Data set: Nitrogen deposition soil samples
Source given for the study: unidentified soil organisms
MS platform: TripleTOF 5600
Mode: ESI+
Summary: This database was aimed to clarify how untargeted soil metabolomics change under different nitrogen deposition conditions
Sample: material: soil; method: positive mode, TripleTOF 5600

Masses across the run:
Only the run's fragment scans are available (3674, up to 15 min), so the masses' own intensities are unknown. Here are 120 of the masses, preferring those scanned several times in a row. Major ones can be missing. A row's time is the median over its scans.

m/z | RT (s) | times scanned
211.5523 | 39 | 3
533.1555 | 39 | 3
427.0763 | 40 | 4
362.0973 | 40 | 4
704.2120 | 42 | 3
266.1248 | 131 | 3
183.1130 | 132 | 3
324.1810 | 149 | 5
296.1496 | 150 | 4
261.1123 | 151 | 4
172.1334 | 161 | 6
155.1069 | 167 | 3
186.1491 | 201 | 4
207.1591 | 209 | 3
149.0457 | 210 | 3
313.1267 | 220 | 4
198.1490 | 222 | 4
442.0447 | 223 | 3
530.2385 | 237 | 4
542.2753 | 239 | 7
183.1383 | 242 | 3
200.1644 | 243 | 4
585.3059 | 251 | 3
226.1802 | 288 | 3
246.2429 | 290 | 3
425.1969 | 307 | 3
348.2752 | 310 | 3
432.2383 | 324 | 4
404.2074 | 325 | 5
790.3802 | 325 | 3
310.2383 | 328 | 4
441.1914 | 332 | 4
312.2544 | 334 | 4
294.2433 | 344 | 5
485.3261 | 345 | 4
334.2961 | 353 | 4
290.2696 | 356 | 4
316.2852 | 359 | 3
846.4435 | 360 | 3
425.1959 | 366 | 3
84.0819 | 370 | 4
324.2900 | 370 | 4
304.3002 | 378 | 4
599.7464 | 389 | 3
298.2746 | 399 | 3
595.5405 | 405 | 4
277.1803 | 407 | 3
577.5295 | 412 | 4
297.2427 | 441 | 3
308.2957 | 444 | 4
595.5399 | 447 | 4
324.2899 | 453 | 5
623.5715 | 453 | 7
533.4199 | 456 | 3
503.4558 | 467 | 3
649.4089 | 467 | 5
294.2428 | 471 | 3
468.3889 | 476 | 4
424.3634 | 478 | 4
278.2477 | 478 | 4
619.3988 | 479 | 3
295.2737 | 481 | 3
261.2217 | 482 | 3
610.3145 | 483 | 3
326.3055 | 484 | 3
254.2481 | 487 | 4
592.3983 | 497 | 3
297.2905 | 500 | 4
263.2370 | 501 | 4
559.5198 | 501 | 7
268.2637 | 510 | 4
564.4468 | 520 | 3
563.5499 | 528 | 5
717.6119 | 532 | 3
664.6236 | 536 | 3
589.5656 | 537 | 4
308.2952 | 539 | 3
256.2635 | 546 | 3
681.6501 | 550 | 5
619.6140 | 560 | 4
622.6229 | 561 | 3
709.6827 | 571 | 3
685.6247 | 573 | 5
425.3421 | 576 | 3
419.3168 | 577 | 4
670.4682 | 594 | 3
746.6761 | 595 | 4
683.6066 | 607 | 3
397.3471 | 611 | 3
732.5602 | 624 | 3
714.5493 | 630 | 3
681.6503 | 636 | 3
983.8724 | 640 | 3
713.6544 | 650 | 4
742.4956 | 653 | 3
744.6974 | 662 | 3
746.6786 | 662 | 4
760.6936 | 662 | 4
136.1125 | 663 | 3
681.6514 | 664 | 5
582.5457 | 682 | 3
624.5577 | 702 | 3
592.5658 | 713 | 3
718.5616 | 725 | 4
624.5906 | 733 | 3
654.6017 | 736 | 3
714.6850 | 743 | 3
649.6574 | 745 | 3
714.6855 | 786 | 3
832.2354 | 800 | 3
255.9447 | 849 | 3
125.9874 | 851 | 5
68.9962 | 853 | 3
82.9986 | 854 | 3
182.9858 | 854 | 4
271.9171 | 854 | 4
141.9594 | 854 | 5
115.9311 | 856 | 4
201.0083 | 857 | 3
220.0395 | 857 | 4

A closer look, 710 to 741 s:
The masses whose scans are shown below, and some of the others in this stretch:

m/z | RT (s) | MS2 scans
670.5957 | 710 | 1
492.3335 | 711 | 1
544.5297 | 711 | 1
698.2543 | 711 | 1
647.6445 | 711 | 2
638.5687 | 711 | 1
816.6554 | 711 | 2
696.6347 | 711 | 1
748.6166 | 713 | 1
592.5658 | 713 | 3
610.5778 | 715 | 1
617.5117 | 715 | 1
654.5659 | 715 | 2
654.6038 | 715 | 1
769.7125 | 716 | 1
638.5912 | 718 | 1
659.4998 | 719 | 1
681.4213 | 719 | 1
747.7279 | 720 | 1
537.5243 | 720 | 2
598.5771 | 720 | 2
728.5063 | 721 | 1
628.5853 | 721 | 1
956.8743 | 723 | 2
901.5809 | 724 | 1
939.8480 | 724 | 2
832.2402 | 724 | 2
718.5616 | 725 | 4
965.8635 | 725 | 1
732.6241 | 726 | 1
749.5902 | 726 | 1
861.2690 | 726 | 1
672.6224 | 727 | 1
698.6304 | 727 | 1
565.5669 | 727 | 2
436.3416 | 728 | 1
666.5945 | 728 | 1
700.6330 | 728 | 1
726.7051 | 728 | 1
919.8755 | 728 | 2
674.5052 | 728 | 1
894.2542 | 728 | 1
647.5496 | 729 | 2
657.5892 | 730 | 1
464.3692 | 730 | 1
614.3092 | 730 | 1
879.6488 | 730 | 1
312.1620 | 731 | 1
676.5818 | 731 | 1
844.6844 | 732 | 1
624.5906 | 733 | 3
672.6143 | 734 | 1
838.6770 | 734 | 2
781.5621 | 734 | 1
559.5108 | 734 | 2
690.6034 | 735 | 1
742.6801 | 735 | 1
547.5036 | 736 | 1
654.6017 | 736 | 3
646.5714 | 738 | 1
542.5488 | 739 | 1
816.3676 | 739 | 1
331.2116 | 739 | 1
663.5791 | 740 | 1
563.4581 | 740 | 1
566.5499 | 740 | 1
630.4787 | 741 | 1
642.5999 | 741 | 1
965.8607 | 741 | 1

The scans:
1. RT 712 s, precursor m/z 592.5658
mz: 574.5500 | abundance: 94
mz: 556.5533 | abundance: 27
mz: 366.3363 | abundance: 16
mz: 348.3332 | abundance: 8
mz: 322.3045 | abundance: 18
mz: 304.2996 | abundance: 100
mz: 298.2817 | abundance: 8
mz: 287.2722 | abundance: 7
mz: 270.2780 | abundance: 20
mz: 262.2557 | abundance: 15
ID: Likely the lipid Cer 38:2;O2 (C38H73NO3, [M+H]+). A better scan would help confirm this.
Annotated peaks:
- 262.2557 C18H32N+
- 270.2780 C17H36NO+
- 287.2722 C21H35+
- 304.2996 C21H38N+
- 366.3363 C23H44NO2+

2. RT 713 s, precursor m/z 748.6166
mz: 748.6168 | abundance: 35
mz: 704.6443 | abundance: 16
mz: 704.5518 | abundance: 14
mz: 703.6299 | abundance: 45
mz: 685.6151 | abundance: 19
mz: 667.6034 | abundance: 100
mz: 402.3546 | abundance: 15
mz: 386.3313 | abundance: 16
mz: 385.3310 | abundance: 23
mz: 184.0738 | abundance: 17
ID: Candidate ion formulas, none certain: C42H87NO7P+ 0.14.

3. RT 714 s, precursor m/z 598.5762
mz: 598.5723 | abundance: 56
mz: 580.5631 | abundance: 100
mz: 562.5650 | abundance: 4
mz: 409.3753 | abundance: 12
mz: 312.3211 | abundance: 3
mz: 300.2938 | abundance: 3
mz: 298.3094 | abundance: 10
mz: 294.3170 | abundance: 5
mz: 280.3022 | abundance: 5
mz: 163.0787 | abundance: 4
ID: A weak lead: Cer 37:0;O3, C37H75NO4, [M+H]+.
Annotated peaks:
- 280.3022 C19H38N+
- 294.3170 C20H40N+
- 298.3094 C19H40NO+
- 580.5631 C37H74NO3+
- 598.5723 precursor

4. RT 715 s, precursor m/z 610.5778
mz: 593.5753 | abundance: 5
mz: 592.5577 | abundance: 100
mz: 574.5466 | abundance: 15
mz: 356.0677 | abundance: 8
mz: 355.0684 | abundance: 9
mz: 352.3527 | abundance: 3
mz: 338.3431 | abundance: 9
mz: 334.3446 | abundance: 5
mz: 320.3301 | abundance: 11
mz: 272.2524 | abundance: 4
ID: Composition C38H76NO4+; not identified further. A better scan would help confirm this. Some main peaks are unassigned, so the spectrum may be mixed.

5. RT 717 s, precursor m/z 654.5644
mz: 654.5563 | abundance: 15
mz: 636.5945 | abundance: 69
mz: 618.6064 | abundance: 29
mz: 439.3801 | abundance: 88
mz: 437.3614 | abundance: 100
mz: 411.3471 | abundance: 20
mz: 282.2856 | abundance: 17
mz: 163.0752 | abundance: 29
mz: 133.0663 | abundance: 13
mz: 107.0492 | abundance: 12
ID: Lipid: TG 36:1 (C39H72O6, [M+NH4]+). Sum composition; the individual chains are not resolved.
Annotated peaks:
- 107.0492 C7H7O+
- 133.0663 C9H9O+
- 163.0752 C10H11O2+
- 411.3471 C25H47O4+
- 437.3614 C27H49O4+
- 439.3801 C27H51O4+

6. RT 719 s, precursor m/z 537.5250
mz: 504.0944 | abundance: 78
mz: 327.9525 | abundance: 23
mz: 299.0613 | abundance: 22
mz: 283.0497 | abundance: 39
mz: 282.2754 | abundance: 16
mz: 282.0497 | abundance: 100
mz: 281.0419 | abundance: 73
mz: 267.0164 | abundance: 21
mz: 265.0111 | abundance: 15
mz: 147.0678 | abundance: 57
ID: Best ion formula, uncertain: C35H69O3+. Another ion of the same compound would help confirm this. Some main peaks are unassigned, so the spectrum may be mixed.

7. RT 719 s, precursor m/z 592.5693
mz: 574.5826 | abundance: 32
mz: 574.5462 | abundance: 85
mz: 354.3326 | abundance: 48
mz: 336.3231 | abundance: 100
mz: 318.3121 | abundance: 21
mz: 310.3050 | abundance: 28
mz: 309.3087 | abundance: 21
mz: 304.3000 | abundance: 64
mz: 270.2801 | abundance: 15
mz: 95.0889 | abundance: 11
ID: Composition C38H74NO3+; not identified further. A better scan would help confirm this.

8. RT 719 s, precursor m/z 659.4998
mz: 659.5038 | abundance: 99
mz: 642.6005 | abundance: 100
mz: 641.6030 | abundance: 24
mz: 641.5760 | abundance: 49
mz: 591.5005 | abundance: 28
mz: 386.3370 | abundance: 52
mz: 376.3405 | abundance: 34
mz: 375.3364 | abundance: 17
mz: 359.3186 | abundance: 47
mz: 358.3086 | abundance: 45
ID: Composition C39H72KO5+; not identified further. Another ion of the same compound would help confirm this.
Annotated peaks:
- 359.3186 C21H43O4+
- 375.3364 C24H48K+
- 591.5005 C37H67O5+
- 659.5038 precursor

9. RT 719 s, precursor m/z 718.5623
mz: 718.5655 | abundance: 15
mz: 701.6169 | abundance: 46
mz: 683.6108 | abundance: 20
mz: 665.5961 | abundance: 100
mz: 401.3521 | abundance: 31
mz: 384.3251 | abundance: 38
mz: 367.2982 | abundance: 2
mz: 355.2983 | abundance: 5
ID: Best ion formula, uncertain: C41H77NNaO7+. Another ion of the same compound would help confirm this. Some main peaks are unassigned, so the spectrum may be mixed.

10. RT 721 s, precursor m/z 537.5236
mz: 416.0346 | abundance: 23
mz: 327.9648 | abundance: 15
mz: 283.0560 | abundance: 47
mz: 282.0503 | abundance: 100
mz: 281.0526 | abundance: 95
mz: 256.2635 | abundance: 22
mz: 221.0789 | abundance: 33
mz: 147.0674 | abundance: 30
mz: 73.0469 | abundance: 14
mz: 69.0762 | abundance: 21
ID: Best ion formula, uncertain: C35H69O3+. Another ion of the same compound would help confirm this. Some main peaks are unassigned, so the spectrum may be mixed.

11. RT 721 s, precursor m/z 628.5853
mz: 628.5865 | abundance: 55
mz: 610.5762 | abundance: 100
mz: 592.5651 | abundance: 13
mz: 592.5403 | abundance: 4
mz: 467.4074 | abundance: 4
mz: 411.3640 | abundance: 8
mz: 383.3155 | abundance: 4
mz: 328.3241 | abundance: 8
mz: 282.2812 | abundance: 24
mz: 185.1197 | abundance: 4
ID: A weak lead: Cer 38:0;O4, C38H77NO5, [M+H]+.
Annotated peaks:
- 282.2812 C18H36NO+
- 328.3241 C20H42NO2+
- 592.5651 C38H74NO3+
- 610.5762 C38H76NO4+
- 628.5865 precursor

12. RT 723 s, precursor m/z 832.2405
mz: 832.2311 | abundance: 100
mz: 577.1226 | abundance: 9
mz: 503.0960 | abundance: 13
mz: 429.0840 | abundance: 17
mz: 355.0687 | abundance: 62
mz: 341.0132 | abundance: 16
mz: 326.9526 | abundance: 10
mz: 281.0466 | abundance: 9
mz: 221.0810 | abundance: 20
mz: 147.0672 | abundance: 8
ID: Likely siloxane background ion.

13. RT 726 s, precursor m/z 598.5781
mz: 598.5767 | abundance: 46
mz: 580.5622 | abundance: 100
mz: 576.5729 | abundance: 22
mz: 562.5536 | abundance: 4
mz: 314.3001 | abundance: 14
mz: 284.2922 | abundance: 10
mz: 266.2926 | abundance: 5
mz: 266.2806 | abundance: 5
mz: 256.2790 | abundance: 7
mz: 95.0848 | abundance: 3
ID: C37H76NO4+; most likely C37H75NO4 as [M+H]+. No structure assigned. Class: Sphingolipids. A better scan would help confirm this.
Annotated peaks:
- 580.5622 C37H74NO3+
- 598.5767 precursor

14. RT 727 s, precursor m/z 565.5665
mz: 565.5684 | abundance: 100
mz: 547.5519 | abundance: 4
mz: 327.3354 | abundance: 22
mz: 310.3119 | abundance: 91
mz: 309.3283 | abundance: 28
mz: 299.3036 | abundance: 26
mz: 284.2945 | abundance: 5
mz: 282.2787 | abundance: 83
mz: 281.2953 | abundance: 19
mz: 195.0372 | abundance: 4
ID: Likely N-[2-(hexadecanoylamino)ethyl]octadecanamide, CCCCCCCCCCCCCCCCCC(=O)NCCNC(=O)CCCCCCCCCCCCCCC or a close isomer (C36H72N2O2, [M+H]+).
Annotated peaks:
- 281.2953 C18H37N2+
- 282.2787 C18H36NO+
- 284.2945 C18H38NO+
- 299.3036 C18H39N2O+
- 309.3283 C20H41N2+
- 310.3119 C20H40NO+
- 327.3354 C20H43N2O+
- 565.5684 precursor

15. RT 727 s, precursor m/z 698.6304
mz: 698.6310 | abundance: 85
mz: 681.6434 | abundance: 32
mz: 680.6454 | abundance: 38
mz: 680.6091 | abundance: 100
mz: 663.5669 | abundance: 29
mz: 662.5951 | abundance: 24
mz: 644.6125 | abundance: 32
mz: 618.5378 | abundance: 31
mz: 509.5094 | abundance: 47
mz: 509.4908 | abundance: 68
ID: Best ion formula, uncertain: C42H84NO6+. Another ion of the same compound would help confirm this.

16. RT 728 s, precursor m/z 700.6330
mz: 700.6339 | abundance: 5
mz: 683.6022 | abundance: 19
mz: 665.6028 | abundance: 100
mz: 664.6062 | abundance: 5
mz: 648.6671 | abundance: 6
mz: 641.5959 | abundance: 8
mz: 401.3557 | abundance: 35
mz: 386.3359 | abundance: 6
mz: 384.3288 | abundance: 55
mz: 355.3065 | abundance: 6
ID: Best ion formula, uncertain: C44H82N3O3+.
Annotated peaks:
- 384.3288 C26H42NO+
- 401.3557 C26H45N2O+
- 641.5959 C42H77N2O2+
- 665.6028 C44H77N2O2+
- 700.6339 precursor

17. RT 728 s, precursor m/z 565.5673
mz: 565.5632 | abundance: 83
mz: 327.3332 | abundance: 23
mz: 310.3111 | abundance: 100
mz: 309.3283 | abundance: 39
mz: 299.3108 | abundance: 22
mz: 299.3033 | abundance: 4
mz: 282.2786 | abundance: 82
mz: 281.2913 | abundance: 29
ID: Likely N-[2-(hexadecanoylamino)ethyl]octadecanamide, CCCCCCCCCCCCCCCCCC(=O)NCCNC(=O)CCCCCCCCCCCCCCC or a close isomer (C36H72N2O2, [M+H]+).
Annotated peaks:
- 282.2786 C18H36NO+
- 309.3283 C20H41N2+
- 310.3111 C20H40NO+
- 565.5632 precursor

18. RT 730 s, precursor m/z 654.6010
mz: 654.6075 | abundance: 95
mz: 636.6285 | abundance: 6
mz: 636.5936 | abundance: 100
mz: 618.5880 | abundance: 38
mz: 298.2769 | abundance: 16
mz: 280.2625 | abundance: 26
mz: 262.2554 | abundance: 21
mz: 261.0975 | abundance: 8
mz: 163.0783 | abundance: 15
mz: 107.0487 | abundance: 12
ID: C40H80NO5+; most likely C40H79NO5 as [M+H]+. No structure assigned.
Annotated peaks:
- 107.0487 C7H7O+
- 262.2554 C18H32N+
- 280.2625 C18H34NO+
- 298.2769 C18H36NO2+
- 618.5880 C40H76NO3+
- 636.5936 C40H78NO4+
- 654.6075 precursor

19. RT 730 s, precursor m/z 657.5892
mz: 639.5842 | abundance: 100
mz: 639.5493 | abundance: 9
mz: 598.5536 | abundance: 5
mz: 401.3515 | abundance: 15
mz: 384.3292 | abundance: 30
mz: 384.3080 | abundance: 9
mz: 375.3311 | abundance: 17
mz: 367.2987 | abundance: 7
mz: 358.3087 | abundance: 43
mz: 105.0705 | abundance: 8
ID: C42H77N2O3+; most likely C42H76N2O3 as [M+H]+. No structure assigned.
Annotated peaks:
- 105.0705 C8H9+
- 358.3087 C24H40NO+
- 367.2987 C21H39N2O3+
- 384.3292 C26H42NO+
- 401.3515 C26H45N2O+
- 598.5536 C40H72NO2+
- 639.5842 C42H75N2O2+

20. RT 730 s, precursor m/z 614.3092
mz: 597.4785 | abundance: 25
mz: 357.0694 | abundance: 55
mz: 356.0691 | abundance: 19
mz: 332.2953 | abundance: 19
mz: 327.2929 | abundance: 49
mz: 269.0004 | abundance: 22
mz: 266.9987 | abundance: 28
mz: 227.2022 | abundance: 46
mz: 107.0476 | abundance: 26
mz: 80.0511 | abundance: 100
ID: Candidate ion formulas, none certain: C28H50NNaO10P+ 0.11. Fragments with one fitting formula: 80.0511 C5H6N+.

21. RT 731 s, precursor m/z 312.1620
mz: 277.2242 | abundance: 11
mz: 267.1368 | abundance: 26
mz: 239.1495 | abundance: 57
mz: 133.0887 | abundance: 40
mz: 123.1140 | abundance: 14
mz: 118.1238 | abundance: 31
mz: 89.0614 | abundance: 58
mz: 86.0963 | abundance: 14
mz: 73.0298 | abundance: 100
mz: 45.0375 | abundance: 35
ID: Fragments with one fitting formula: 118.1238 C6H16NO+, 89.0614 C4H9O2+, 86.0963 C5H12N+, 73.0298 C3H5O2+.

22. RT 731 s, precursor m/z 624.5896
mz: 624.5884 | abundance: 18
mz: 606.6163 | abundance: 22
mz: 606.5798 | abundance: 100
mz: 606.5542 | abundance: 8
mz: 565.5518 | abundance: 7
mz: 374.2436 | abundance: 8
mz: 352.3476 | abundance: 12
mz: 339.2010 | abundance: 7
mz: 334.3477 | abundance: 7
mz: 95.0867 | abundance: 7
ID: A weak lead: Cer 39:1;O3, C39H77NO4, [M+H]+. A better scan would help confirm this.
Annotated peaks:
- 95.0867 C7H11+
- 334.3477 C23H44N+
- 565.5518 C37H73O3+
- 606.5798 C39H76NO3+
- 624.5884 precursor

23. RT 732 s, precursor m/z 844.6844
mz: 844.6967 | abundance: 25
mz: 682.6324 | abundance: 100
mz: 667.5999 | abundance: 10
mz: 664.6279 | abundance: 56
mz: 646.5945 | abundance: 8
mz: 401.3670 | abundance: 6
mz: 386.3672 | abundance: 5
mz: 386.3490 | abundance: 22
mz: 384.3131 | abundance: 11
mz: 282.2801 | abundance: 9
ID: Composition C48H94NO10+; not identified further.
Annotated peaks:
- 282.2801 C18H36NO+
- 384.3131 C22H42NO4+
- 386.3672 C23H48NO3+
- 646.5945 C38H80NO6+
- 664.6279 C42H82NO4+
- 667.5999 C45H79O3+
- 682.6324 C42H84NO5+
- 844.6967 precursor

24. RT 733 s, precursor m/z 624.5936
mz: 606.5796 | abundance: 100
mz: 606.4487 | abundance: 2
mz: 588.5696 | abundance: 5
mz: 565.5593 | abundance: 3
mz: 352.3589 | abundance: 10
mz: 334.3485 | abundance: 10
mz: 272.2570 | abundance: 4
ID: A weak lead: Cer 39:1;O3, C39H77NO4, [M+H]+.
Annotated peaks:
- 334.3485 C23H44N+
- 352.3589 C23H46NO+
- 588.5696 C39H74NO2+
- 606.5796 C39H76NO3+

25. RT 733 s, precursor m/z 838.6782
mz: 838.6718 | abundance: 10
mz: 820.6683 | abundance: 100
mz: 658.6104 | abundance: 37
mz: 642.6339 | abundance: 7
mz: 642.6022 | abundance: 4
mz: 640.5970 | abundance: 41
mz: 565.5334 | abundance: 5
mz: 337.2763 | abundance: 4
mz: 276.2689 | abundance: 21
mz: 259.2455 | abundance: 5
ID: Likely the lipid HexCer 43:3;O3 (C49H91NO9, [M+H]+). A better scan would help confirm this.
Annotated peaks:
- 276.2689 C19H34N+
- 658.6104 C43H80NO3+
- 820.6683 C49H90NO8+
- 838.6718 precursor

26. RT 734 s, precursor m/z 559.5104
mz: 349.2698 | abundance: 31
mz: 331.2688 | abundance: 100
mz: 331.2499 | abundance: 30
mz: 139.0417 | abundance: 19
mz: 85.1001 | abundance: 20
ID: Best ion formula, uncertain: C37H67O3+.

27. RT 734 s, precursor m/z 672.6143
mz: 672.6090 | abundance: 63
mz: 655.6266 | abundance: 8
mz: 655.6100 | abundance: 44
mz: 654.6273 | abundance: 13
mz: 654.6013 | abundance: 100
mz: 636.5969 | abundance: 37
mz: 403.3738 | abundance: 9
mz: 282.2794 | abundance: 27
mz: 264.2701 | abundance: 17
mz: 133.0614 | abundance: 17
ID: Best ion formula, uncertain: C40H82NO6+. Another ion of the same compound would help confirm this.
Annotated peaks:
- 264.2701 C18H34N+
- 282.2794 C18H36NO+
- 636.5969 C40H78NO4+
- 654.6013 C40H80NO5+
- 672.6090 precursor

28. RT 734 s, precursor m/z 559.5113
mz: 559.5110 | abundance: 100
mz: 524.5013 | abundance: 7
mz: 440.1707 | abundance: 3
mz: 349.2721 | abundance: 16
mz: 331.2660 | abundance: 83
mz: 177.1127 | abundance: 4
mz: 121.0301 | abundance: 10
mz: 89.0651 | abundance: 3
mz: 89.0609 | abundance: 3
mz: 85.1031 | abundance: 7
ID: Candidate ion formulas, none certain: C37H67O3+ 0.58. If right, neutral C37H66O3, [M+H]+. Assuming C37H67O3+: fragments: 349.2721 C22H37O3+, 331.2660 C22H35O2+, 121.0301 C7H5O2+.

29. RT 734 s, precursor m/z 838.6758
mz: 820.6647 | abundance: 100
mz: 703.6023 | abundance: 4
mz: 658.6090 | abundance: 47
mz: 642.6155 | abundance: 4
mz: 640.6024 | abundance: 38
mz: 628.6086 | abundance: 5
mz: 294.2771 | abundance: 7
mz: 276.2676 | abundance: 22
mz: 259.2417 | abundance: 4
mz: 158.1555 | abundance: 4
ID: C49H92NO9+; most likely C49H91NO9 as [M+H]+. No structure assigned.
Annotated peaks:
- 158.1555 C9H20NO+
- 259.2417 C19H31+
- 276.2676 C19H34N+
- 294.2771 C19H36NO+
- 628.6086 C42H78NO2+
- 640.6024 C43H78NO2+
- 642.6155 C43H80NO2+
- 703.6023 C48H79O3+
- 820.6647 C49H90NO8+

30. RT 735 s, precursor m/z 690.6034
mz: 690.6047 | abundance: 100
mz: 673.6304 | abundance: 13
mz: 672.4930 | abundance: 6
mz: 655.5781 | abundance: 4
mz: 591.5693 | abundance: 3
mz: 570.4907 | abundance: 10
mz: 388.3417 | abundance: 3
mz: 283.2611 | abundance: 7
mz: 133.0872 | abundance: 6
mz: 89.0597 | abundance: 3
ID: Best ion formula, uncertain: C43H80NO5+.

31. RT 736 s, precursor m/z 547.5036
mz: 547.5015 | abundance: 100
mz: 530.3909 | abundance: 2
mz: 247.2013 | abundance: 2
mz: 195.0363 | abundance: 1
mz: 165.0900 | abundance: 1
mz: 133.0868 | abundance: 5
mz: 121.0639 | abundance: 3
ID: Candidate ion formulas, none certain: C31H67N2O5+ 0.12.

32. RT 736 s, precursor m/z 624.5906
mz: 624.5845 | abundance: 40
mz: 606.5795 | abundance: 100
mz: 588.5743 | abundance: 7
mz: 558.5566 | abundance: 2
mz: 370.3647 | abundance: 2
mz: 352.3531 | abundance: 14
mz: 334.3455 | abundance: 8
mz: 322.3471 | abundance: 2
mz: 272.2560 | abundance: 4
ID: A weak lead: Cer 39:1;O3, C39H77NO4, [M+H]+.
Annotated peaks:
- 334.3455 C23H44N+
- 588.5743 C39H74NO2+
- 606.5795 C39H76NO3+

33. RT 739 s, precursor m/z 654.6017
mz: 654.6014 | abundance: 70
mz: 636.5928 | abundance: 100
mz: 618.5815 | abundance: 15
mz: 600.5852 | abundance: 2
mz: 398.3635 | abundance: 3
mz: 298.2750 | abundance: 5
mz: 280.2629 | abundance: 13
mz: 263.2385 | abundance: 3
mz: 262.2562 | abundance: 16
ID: A weak lead: Cer 40:1;O4, C40H79NO5, [M+H]+.
Annotated peaks:
- 262.2562 C18H32N+
- 280.2629 C18H34NO+
- 298.2750 C18H36NO2+
- 618.5815 C40H76NO3+
- 636.5928 C40H78NO4+
- 654.6014 precursor

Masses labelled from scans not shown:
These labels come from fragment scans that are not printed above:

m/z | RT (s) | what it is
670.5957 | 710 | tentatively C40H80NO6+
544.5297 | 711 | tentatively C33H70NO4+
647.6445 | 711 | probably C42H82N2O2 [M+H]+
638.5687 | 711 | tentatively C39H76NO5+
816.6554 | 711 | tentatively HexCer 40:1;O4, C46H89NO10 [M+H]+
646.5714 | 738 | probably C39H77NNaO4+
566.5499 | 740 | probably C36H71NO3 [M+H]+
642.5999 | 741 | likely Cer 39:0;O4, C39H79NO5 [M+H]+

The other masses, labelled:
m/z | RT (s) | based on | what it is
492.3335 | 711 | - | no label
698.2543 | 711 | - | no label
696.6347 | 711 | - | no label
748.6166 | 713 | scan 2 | no label
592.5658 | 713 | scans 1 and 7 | likely Cer 38:2;O2, C38H73NO3 [M+H]+
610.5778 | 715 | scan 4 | probably C38H76NO4+ (the spectrum may be mixed)
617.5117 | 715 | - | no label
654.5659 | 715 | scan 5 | TG 36:1, C39H72O6 [M+NH4]+
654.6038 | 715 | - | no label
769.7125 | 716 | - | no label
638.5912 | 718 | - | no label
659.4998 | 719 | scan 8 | probably C39H72KO5+
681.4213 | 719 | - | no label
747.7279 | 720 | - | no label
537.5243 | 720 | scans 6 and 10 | tentatively C35H69O3+ (the spectrum may be mixed)
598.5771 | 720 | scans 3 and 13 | tentatively Cer 37:0;O3, C37H75NO4 [M+H]+
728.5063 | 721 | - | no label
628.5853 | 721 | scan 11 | tentatively Cer 38:0;O4, C38H77NO5 [M+H]+
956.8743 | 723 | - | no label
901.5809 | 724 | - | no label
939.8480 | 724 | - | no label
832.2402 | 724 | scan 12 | probably a siloxane background ion
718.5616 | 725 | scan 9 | tentatively C41H77NNaO7+ (the spectrum may be mixed)
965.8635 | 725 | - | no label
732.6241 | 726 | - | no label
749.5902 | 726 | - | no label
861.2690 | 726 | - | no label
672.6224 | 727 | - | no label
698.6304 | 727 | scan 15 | tentatively C42H84NO6+
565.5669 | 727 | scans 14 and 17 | likely N-[2-(hexadecanoylamino)ethyl]octadecanamide or an isomer, C36H72N2O2 [M+H]+, usually a lab contaminant
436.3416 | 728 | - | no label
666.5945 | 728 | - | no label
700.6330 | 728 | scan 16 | tentatively C44H82N3O3+
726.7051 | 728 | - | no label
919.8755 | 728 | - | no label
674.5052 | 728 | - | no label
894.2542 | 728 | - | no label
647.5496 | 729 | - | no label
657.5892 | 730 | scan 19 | probably C42H76N2O3 [M+H]+
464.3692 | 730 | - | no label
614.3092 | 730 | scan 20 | no label
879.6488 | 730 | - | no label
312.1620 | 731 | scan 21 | no label
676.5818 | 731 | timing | probably [M+Na]+ of the molecule that gives 654.6017 (tentatively Cer 40:1;O4)
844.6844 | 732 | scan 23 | C48H94NO10+
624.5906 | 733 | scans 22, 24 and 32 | tentatively Cer 39:1;O3, C39H77NO4 [M+H]+
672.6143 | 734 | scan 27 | tentatively C40H82NO6+
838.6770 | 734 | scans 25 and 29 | likely HexCer 43:3;O3, C49H91NO9 [M+H]+
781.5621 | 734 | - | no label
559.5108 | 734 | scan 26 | tentatively C37H67O3+
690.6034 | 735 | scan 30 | tentatively C43H80NO5+
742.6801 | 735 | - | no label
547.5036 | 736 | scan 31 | no label
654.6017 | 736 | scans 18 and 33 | tentatively Cer 40:1;O4, C40H79NO5 [M+H]+
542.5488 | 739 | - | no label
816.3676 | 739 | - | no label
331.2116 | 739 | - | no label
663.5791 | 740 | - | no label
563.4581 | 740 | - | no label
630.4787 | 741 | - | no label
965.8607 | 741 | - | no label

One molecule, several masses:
- At 736 s, 2 masses probably come from one molecule, tentatively Cer 40:1;O4 (C40H79NO5): 654.6017 [M+H]+ and 676.5818 [M+Na]+.